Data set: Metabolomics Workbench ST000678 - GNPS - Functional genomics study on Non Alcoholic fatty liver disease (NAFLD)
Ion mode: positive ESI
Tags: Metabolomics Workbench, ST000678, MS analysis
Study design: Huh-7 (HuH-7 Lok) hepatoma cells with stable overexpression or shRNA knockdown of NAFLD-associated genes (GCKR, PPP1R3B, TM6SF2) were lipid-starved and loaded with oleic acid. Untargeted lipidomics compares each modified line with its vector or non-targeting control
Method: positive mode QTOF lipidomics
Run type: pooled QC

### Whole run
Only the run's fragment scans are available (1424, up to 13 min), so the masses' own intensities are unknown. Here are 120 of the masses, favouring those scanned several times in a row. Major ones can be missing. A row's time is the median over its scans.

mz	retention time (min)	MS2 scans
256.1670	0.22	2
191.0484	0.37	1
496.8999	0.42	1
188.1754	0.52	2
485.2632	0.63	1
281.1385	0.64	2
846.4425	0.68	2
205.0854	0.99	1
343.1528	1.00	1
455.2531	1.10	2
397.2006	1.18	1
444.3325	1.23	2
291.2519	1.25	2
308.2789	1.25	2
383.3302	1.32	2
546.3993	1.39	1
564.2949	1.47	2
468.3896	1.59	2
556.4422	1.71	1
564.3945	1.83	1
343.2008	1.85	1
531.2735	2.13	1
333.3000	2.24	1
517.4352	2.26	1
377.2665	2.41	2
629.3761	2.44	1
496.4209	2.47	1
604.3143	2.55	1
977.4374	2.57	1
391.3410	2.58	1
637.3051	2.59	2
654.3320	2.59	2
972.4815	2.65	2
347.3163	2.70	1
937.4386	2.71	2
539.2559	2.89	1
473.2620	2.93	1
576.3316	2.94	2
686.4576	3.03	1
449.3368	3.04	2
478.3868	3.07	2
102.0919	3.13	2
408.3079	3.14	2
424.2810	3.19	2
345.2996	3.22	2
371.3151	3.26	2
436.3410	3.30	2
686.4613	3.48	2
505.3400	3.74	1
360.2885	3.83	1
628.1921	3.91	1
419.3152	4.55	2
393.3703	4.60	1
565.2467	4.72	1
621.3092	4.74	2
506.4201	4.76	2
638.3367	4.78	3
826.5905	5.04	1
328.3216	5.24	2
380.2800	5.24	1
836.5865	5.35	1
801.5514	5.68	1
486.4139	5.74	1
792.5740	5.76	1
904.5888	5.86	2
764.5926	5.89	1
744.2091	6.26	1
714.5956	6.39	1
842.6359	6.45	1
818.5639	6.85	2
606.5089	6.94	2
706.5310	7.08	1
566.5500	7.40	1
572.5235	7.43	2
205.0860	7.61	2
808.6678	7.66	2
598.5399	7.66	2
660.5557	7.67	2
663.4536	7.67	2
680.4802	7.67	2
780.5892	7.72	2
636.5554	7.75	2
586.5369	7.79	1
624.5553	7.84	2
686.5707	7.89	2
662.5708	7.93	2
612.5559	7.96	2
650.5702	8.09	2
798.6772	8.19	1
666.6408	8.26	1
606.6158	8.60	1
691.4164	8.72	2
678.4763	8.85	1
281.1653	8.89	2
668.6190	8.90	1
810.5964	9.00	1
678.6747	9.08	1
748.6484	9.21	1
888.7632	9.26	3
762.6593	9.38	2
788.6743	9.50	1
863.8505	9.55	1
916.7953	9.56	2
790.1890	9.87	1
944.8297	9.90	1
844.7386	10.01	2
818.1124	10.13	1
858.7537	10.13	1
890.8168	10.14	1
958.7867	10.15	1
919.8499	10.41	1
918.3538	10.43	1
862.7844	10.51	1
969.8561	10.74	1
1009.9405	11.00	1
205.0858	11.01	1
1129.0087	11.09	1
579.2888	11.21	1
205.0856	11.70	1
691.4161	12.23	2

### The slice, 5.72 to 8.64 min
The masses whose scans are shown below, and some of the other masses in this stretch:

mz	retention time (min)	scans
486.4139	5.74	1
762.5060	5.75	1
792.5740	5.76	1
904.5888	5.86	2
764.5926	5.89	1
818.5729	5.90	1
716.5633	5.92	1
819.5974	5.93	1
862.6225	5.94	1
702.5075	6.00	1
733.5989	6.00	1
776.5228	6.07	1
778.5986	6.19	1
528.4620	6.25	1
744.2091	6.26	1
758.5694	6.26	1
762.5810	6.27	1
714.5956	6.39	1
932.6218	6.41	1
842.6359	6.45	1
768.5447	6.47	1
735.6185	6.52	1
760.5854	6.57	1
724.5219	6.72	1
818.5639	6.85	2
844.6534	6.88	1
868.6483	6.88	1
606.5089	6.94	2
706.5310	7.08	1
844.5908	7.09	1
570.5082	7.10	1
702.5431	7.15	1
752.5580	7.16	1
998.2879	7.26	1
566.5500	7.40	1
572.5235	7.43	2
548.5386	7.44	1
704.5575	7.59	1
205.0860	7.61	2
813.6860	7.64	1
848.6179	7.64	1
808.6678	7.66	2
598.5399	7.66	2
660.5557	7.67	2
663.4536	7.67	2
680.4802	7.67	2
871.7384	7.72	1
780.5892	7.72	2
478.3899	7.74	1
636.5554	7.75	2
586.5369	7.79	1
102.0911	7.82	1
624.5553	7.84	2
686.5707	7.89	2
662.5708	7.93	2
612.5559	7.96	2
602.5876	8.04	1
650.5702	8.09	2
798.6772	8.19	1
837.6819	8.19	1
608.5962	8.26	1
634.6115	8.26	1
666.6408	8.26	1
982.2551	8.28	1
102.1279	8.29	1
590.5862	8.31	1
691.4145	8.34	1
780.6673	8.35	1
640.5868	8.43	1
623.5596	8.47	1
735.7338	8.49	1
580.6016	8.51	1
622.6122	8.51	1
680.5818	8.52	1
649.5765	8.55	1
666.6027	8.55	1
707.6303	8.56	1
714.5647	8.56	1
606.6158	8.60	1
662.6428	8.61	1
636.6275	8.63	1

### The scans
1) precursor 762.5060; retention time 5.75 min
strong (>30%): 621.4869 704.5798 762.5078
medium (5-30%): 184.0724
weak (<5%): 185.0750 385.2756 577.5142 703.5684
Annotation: Composition C43H73NO8P+; not identified further. Confidence 0.98. Class: Glycerophospholipids.
Peaks:
- 184.0724 C5H15NO4P+
- 621.4869 C41H65O4+
- 762.5078 C43H73NO8P+ (precursor)

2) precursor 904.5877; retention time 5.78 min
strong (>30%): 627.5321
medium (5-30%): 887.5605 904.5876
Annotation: C47H87NO13P+; most likely C47H83O13P as [M+NH4]+. No structure assigned. Confidence 0.99. Class: Glycerophospholipids.
Peaks:
- 627.5321 C41H71O4+
- 887.5605 C47H84O13P+ (NH3 lost)
- 904.5876 C47H87NO13P+ (precursor)

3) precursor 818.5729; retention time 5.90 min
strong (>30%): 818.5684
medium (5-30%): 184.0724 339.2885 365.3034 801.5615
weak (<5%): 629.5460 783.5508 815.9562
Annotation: Level 4: C47H81NO8P+.
Peaks:
- 184.0724 C5H15NO4P+
- 339.2885 C21H39O3+
- 365.3034 C23H41O3+
- 783.5508 C47H78NO6P+•
- 801.5615 C47H80NO7P+•
- 818.5684 C47H81NO8P+ (precursor)

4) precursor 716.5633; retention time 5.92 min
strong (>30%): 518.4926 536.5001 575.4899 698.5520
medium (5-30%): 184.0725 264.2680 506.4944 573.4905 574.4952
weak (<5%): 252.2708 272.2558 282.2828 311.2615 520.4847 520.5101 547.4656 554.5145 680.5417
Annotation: C40H78NO9+; most likely C40H77NO9 as [M+H]+. No structure assigned. Confidence 0.98. Class: Sphingolipids.
Peaks:
- 264.2680 C18H34N+
- 506.4944 C33H64NO2+
- 518.4926 C34H64NO2+
- 520.5101 C34H66NO2+
- 575.4899 C33H67O7+
- 698.5520 C40H76NO8+ (H2O lost)

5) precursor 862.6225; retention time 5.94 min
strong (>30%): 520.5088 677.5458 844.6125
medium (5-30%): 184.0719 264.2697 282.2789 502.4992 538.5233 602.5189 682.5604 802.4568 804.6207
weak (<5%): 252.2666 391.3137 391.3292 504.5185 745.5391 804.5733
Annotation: C46H88NO13+; most likely C46H87NO13 as [M+H]+. No structure assigned. Confidence 0.96. Class: Sphingolipids.
Peaks:
- 282.2789 C18H36NO+
- 502.4992 C34H64NO+
- 520.5088 C34H66NO2+
- 682.5604 C40H76NO7+
- 804.6207 C44H86NO11+ (C2H2O2 lost)
- 844.6125 C46H86NO12+ (H2O lost)

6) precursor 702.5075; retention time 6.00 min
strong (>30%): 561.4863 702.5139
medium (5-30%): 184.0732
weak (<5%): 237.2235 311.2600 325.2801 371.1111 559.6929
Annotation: Formula only (level 4): ion C38H73NO8P+; adduct uncertain.
Peaks:
- 184.0732 C5H15NO4P+
- 561.4863 C36H65O4+
- 702.5139 C38H73NO8P+ (precursor)

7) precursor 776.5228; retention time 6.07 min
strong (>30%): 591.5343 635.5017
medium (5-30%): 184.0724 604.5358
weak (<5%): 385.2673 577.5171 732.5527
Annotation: Composition C44H75NO8P+; not identified further. Confidence 0.97. Class: Glycerophospholipids.
Peaks:
- 184.0724 C5H15NO4P+
- 591.5343 C38H71O4+
- 635.5017 C42H67O4+

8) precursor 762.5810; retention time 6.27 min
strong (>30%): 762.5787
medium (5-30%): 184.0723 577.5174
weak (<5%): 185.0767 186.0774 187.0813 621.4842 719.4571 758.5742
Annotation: Best ion formula, uncertain: C43H82NNaO6P+. Another ion of the same compound would help confirm this.

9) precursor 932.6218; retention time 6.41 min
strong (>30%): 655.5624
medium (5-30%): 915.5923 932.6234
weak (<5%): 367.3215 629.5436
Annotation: C49H91NO13P+; most likely C49H87O13P as [M+NH4]+. No structure assigned. Confidence 0.89. Class: Glycerophospholipids. A better scan would help confirm this.
Peaks:
- 655.5624 C43H75O4+
- 915.5923 C49H88O13P+ (NH3 lost)
- 932.6234 C49H91NO13P+ (precursor)

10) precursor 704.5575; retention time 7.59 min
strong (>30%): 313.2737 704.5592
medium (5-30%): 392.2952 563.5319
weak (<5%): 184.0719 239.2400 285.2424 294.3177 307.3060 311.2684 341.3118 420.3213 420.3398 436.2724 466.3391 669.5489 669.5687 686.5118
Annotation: Composition C39H79NO7P+; not identified further. Confidence 0.98. Class: Glycerophospholipids. A better scan would help confirm this.
Peaks:
- 313.2737 C19H37O3+
- 704.5592 C39H79NO7P+ (precursor)

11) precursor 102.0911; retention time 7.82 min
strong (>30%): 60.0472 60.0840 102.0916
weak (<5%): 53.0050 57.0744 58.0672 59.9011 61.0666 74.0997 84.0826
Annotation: Best ion formula, uncertain: C5H12NO+.

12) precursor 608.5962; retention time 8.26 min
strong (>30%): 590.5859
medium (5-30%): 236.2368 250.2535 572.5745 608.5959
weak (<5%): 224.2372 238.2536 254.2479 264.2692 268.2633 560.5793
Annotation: A weak lead: Cer 39:1;O2, C39H77NO3, [M+H]+. Confidence 0.62.
Peaks:
- 236.2368 C16H30N+
- 250.2535 C17H32N+
- 572.5745 C39H74NO+ (2 H2O lost)
- 590.5859 C39H76NO2+ (H2O lost)
- 608.5959 C39H78NO3+ (precursor)

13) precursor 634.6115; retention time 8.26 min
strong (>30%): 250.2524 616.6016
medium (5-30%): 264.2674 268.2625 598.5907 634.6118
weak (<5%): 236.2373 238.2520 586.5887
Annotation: C41H80NO3+; most likely C41H79NO3 as [M+H]+. No structure assigned. Confidence 0.99. Class: Sphingolipids.
Peaks:
- 238.2520 C16H32N+
- 250.2524 C17H32N+
- 264.2674 C18H34N+
- 268.2625 C17H34NO+
- 598.5907 C41H76NO+ (2 H2O lost)
- 616.6016 C41H78NO2+ (H2O lost)
- 634.6118 C41H80NO3+ (precursor)

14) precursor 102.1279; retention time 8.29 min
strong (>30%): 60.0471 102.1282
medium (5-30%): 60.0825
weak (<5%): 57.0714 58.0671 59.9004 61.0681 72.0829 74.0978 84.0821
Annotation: Best ion formula, uncertain: C6H16N+.

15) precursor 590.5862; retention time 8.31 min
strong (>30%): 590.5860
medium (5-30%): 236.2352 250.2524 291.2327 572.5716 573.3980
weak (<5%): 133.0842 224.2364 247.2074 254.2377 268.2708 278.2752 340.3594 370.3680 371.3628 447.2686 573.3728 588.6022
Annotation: Elutes with scan 12, and together they fit one molecule, C39H77NO3, as [M+H]+ there and [M+H-H2O]+ here. The ion is then C39H76NO2+.

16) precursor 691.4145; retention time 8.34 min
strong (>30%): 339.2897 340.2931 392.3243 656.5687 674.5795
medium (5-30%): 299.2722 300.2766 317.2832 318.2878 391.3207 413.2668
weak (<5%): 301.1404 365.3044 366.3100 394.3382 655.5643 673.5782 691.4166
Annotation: Best ion formula, uncertain: C40H60NaO8+. A better scan would help confirm this.

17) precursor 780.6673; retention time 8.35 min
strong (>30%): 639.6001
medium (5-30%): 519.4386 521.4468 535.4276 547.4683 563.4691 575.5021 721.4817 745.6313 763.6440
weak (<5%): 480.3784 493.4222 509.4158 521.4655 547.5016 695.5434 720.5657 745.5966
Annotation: Best ion formula, uncertain: C47H90NO7+. A better scan would help confirm this.

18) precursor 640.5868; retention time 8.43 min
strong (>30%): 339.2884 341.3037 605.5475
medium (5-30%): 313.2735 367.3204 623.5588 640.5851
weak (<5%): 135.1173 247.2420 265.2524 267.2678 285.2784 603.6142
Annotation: DG 36:1, C39H74O5, [M+NH4]+; diacylglycerol by its class-specific fragments.
Peaks:
- 313.2735 C19H37O3+
- 339.2884 C21H39O3+
- 341.3037 C21H41O3+
- 367.3204 C23H43O3+
- 605.5475 C39H73O4+ (H2O + NH3 lost)
- 623.5588 C39H75O5+ (NH3 lost)
- 640.5851 C39H78NO5+ (precursor)

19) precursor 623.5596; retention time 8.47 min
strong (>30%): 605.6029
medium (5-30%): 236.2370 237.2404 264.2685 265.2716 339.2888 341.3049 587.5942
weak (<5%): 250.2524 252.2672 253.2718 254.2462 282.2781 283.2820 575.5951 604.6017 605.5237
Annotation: Comes out with scan 18, and together they fit one molecule, C39H74O5, as [M+NH4]+ there and [M+H]+ here. So this ion is probably C39H75O5+.

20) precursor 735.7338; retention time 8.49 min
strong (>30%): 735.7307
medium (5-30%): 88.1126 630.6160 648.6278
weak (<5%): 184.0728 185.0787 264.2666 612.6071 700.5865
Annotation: Small ions: 88.1126 C5H14N+. Ranked ion formulas (unconfirmed): C47H95N2O3+ 0.30.

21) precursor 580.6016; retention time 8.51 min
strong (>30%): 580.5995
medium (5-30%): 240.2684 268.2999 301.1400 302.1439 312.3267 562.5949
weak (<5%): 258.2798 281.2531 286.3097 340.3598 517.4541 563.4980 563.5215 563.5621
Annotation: C38H78NO2+; most likely C38H77NO2 as [M+H]+. No structure assigned.

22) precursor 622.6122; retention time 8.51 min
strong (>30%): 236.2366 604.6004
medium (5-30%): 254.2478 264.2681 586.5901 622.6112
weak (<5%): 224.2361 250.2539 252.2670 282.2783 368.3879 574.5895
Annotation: A weak lead: Cer 40:1;O2, C40H79NO3, [M+H]+. Confidence 0.56.
Peaks:
- 224.2361 C15H30N+
- 236.2366 C16H30N+
- 254.2478 C16H32NO+
- 264.2681 C18H34N+
- 574.5895 C39H76NO+ (CH4O2 lost)
- 586.5901 C40H76NO+ (2 H2O lost)
- 604.6004 C40H78NO2+ (H2O lost)
- 622.6112 C40H80NO3+ (precursor)

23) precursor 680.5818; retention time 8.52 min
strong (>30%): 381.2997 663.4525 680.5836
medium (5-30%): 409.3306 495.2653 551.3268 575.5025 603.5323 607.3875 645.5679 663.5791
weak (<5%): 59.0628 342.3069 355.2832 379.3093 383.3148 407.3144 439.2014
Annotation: Composition C41H78NO6+; not identified further. Confidence 0.92. Class: Glycerolipids.
Peaks:
- 355.2832 C21H39O4+
- 381.2997 C23H41O4+
- 383.3148 C23H43O4+
- 407.3144 C25H43O4+
- 409.3306 C25H45O4+
- 575.5025 C37H67O4+
- 603.5323 C39H71O4+ (C2H7NO2 lost)
- 645.5679 C41H75NO4+•
- 680.5836 C41H78NO6+ (precursor)

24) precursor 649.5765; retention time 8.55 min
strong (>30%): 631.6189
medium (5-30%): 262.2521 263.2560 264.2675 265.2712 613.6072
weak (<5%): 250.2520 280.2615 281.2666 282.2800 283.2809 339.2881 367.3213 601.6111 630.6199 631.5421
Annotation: Best ion formula, uncertain: C41H77O5+. Another ion of the same compound would help confirm this. Much of the strong signal is not assigned to this ion.

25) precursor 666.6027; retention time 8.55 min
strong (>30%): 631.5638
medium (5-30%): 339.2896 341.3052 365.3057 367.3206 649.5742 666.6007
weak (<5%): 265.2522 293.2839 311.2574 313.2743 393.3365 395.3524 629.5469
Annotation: Lipid: DG 38:2 (C41H76O5, [M+NH4]+). Sum composition; the individual chains are not resolved.
Peaks:
- 339.2896 C21H39O3+
- 341.3052 C21H41O3+
- 365.3057 C23H41O3+
- 367.3206 C23H43O3+
- 631.5638 C41H75O4+ (H2O + NH3 lost)
- 649.5742 C41H77O5+ (NH3 lost)
- 666.6007 C41H80NO5+ (precursor)

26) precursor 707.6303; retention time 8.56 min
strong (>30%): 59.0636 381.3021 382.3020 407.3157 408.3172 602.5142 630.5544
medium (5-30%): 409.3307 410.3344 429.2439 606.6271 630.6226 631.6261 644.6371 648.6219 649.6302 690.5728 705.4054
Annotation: Composition C43H83N2O5+; not identified further. Another ion of the same compound would help confirm this.

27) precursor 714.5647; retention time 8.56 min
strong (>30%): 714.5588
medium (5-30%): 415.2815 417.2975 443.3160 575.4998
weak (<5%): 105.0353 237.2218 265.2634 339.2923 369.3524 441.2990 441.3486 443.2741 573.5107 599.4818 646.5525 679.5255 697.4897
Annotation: Ranked ion formulas (unconfirmed): C44H76NO6+ 0.63. If C44H76NO6+: peaks explained: 599.4818 C42H63O2+, 575.4998 C37H67O4+, 443.3160 C28H43O4+, 417.2975 C26H41O4+, 415.2815 C26H39O4+, 369.3524 C27H45+, 237.2218 C16H29O+.

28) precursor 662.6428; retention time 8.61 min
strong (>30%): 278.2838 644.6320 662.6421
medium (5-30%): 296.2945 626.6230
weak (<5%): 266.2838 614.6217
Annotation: A weak lead: Cer 43:2;O2, C43H83NO3, [M+H]+. Confidence 0.59.
Peaks:
- 278.2838 C19H36N+
- 296.2945 C19H38NO+
- 626.6230 C43H80NO+ (2 H2O lost)
- 644.6320 C43H82NO2+ (H2O lost)
- 662.6421 C43H84NO3+ (precursor)

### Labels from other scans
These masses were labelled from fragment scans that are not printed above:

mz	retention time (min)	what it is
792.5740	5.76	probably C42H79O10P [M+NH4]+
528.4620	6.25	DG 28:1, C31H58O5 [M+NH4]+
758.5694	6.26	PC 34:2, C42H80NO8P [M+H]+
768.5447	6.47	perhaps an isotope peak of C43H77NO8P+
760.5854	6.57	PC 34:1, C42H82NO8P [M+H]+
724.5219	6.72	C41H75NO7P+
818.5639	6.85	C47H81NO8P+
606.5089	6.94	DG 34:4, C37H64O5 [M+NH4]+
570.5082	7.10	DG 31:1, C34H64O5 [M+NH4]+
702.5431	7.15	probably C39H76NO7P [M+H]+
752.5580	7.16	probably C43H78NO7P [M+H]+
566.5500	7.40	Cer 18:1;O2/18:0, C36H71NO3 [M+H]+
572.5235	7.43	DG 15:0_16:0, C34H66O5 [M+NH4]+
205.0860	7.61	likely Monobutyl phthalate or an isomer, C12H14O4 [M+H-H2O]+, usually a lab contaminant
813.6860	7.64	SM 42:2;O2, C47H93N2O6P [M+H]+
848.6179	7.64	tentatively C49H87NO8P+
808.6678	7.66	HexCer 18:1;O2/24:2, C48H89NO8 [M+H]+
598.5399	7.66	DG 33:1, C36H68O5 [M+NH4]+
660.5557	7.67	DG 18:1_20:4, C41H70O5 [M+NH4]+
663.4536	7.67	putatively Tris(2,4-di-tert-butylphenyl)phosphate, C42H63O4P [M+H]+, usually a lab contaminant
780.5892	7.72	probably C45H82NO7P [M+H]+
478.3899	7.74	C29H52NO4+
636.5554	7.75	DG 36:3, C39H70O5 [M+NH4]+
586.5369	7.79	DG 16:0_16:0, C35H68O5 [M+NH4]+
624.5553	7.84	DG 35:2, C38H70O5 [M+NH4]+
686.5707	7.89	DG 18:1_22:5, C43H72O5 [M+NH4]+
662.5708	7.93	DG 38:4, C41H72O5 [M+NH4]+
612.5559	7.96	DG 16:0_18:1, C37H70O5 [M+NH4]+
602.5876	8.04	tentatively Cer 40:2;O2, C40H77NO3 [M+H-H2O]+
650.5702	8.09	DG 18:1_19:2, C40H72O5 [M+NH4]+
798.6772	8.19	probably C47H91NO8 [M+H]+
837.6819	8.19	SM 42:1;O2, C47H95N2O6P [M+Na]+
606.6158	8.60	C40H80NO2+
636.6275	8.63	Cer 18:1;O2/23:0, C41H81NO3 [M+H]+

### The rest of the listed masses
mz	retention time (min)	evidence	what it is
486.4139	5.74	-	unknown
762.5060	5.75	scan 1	C43H73NO8P+
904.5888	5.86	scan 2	probably C47H83O13P [M+NH4]+
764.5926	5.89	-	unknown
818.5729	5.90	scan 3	C47H81NO8P+
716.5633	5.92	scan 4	probably C40H77NO9 [M+H]+
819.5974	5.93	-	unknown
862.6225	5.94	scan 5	probably C46H87NO13 [M+H]+
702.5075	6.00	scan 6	C38H73NO8P+
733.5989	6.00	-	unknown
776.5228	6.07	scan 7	C44H75NO8P+
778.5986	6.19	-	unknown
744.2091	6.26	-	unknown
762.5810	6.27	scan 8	tentatively C43H82NNaO6P+
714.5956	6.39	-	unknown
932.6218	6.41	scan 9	probably C49H87O13P [M+NH4]+
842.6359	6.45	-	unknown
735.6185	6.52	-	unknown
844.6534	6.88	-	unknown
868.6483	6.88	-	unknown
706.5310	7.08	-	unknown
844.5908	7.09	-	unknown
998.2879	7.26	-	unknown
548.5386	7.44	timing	probably [M+H-H2O]+ of the molecule that gives 566.5500 (Cer 18:1;O2/18:0)
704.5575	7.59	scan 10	probably C39H79NO7P+
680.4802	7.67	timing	probably [M+NH4]+ of the molecule that gives 663.4536 (putatively Tris(2,4-di-tert-butylphenyl)phosphate), usually a lab contaminant
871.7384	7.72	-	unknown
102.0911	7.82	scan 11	tentatively C5H12NO+
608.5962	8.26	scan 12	tentatively Cer 39:1;O2, C39H77NO3 [M+H]+
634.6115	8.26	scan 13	probably C41H79NO3 [M+H]+
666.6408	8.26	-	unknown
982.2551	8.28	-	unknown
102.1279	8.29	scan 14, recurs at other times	tentatively C6H16N+ (perhaps background, or a peak's tail)
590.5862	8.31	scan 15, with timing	probably [M+H-H2O]+ of the molecule that gives 608.5962 (tentatively Cer 39:1;O2)
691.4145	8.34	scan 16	tentatively C40H60NaO8+
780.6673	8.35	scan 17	tentatively C47H90NO7+
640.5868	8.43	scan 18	DG 36:1, C39H74O5 [M+NH4]+
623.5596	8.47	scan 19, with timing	probably [M+H]+ of the molecule that gives 640.5868 (DG 36:1)
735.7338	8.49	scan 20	unknown
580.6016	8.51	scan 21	probably C38H77NO2 [M+H]+
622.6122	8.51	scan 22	tentatively Cer 40:1;O2, C40H79NO3 [M+H]+
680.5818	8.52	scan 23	C41H78NO6+
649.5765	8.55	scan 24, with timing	probably [M+H]+ of the molecule that gives 666.6027 (DG 38:2)
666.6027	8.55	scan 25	DG 38:2, C41H76O5 [M+NH4]+
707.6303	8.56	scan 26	probably C43H83N2O5+
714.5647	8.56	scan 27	unknown
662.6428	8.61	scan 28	tentatively Cer 43:2;O2, C43H83NO3 [M+H]+

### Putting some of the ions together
- At 7.40 min, 2 masses probably come from one molecule, Cer 18:1;O2/18:0 (C36H71NO3): 566.5500 [M+H]+ and 548.5386 [M+H-H2O]+.
- At 7.67 min, 2 masses probably come from one molecule, putatively Tris(2,4-di-tert-butylphenyl)phosphate (C42H63O4P), usually a lab contaminant: 663.4536 [M+H]+ and 680.4802 [M+NH4]+.
- At 8.26 min, 2 masses probably come from one molecule, tentatively Cer 39:1;O2 (C39H77NO3): 608.5962 [M+H]+ and 590.5862 [M+H-H2O]+.
- At 8.43 min, 2 masses probably come from one molecule, DG 36:1 (C39H74O5): 640.5868 [M+NH4]+ and 623.5596 [M+H]+.
- At 8.55 min, 2 masses probably come from one molecule, DG 38:2 (C41H76O5): 666.6027 [M+NH4]+ and 649.5765 [M+H]+.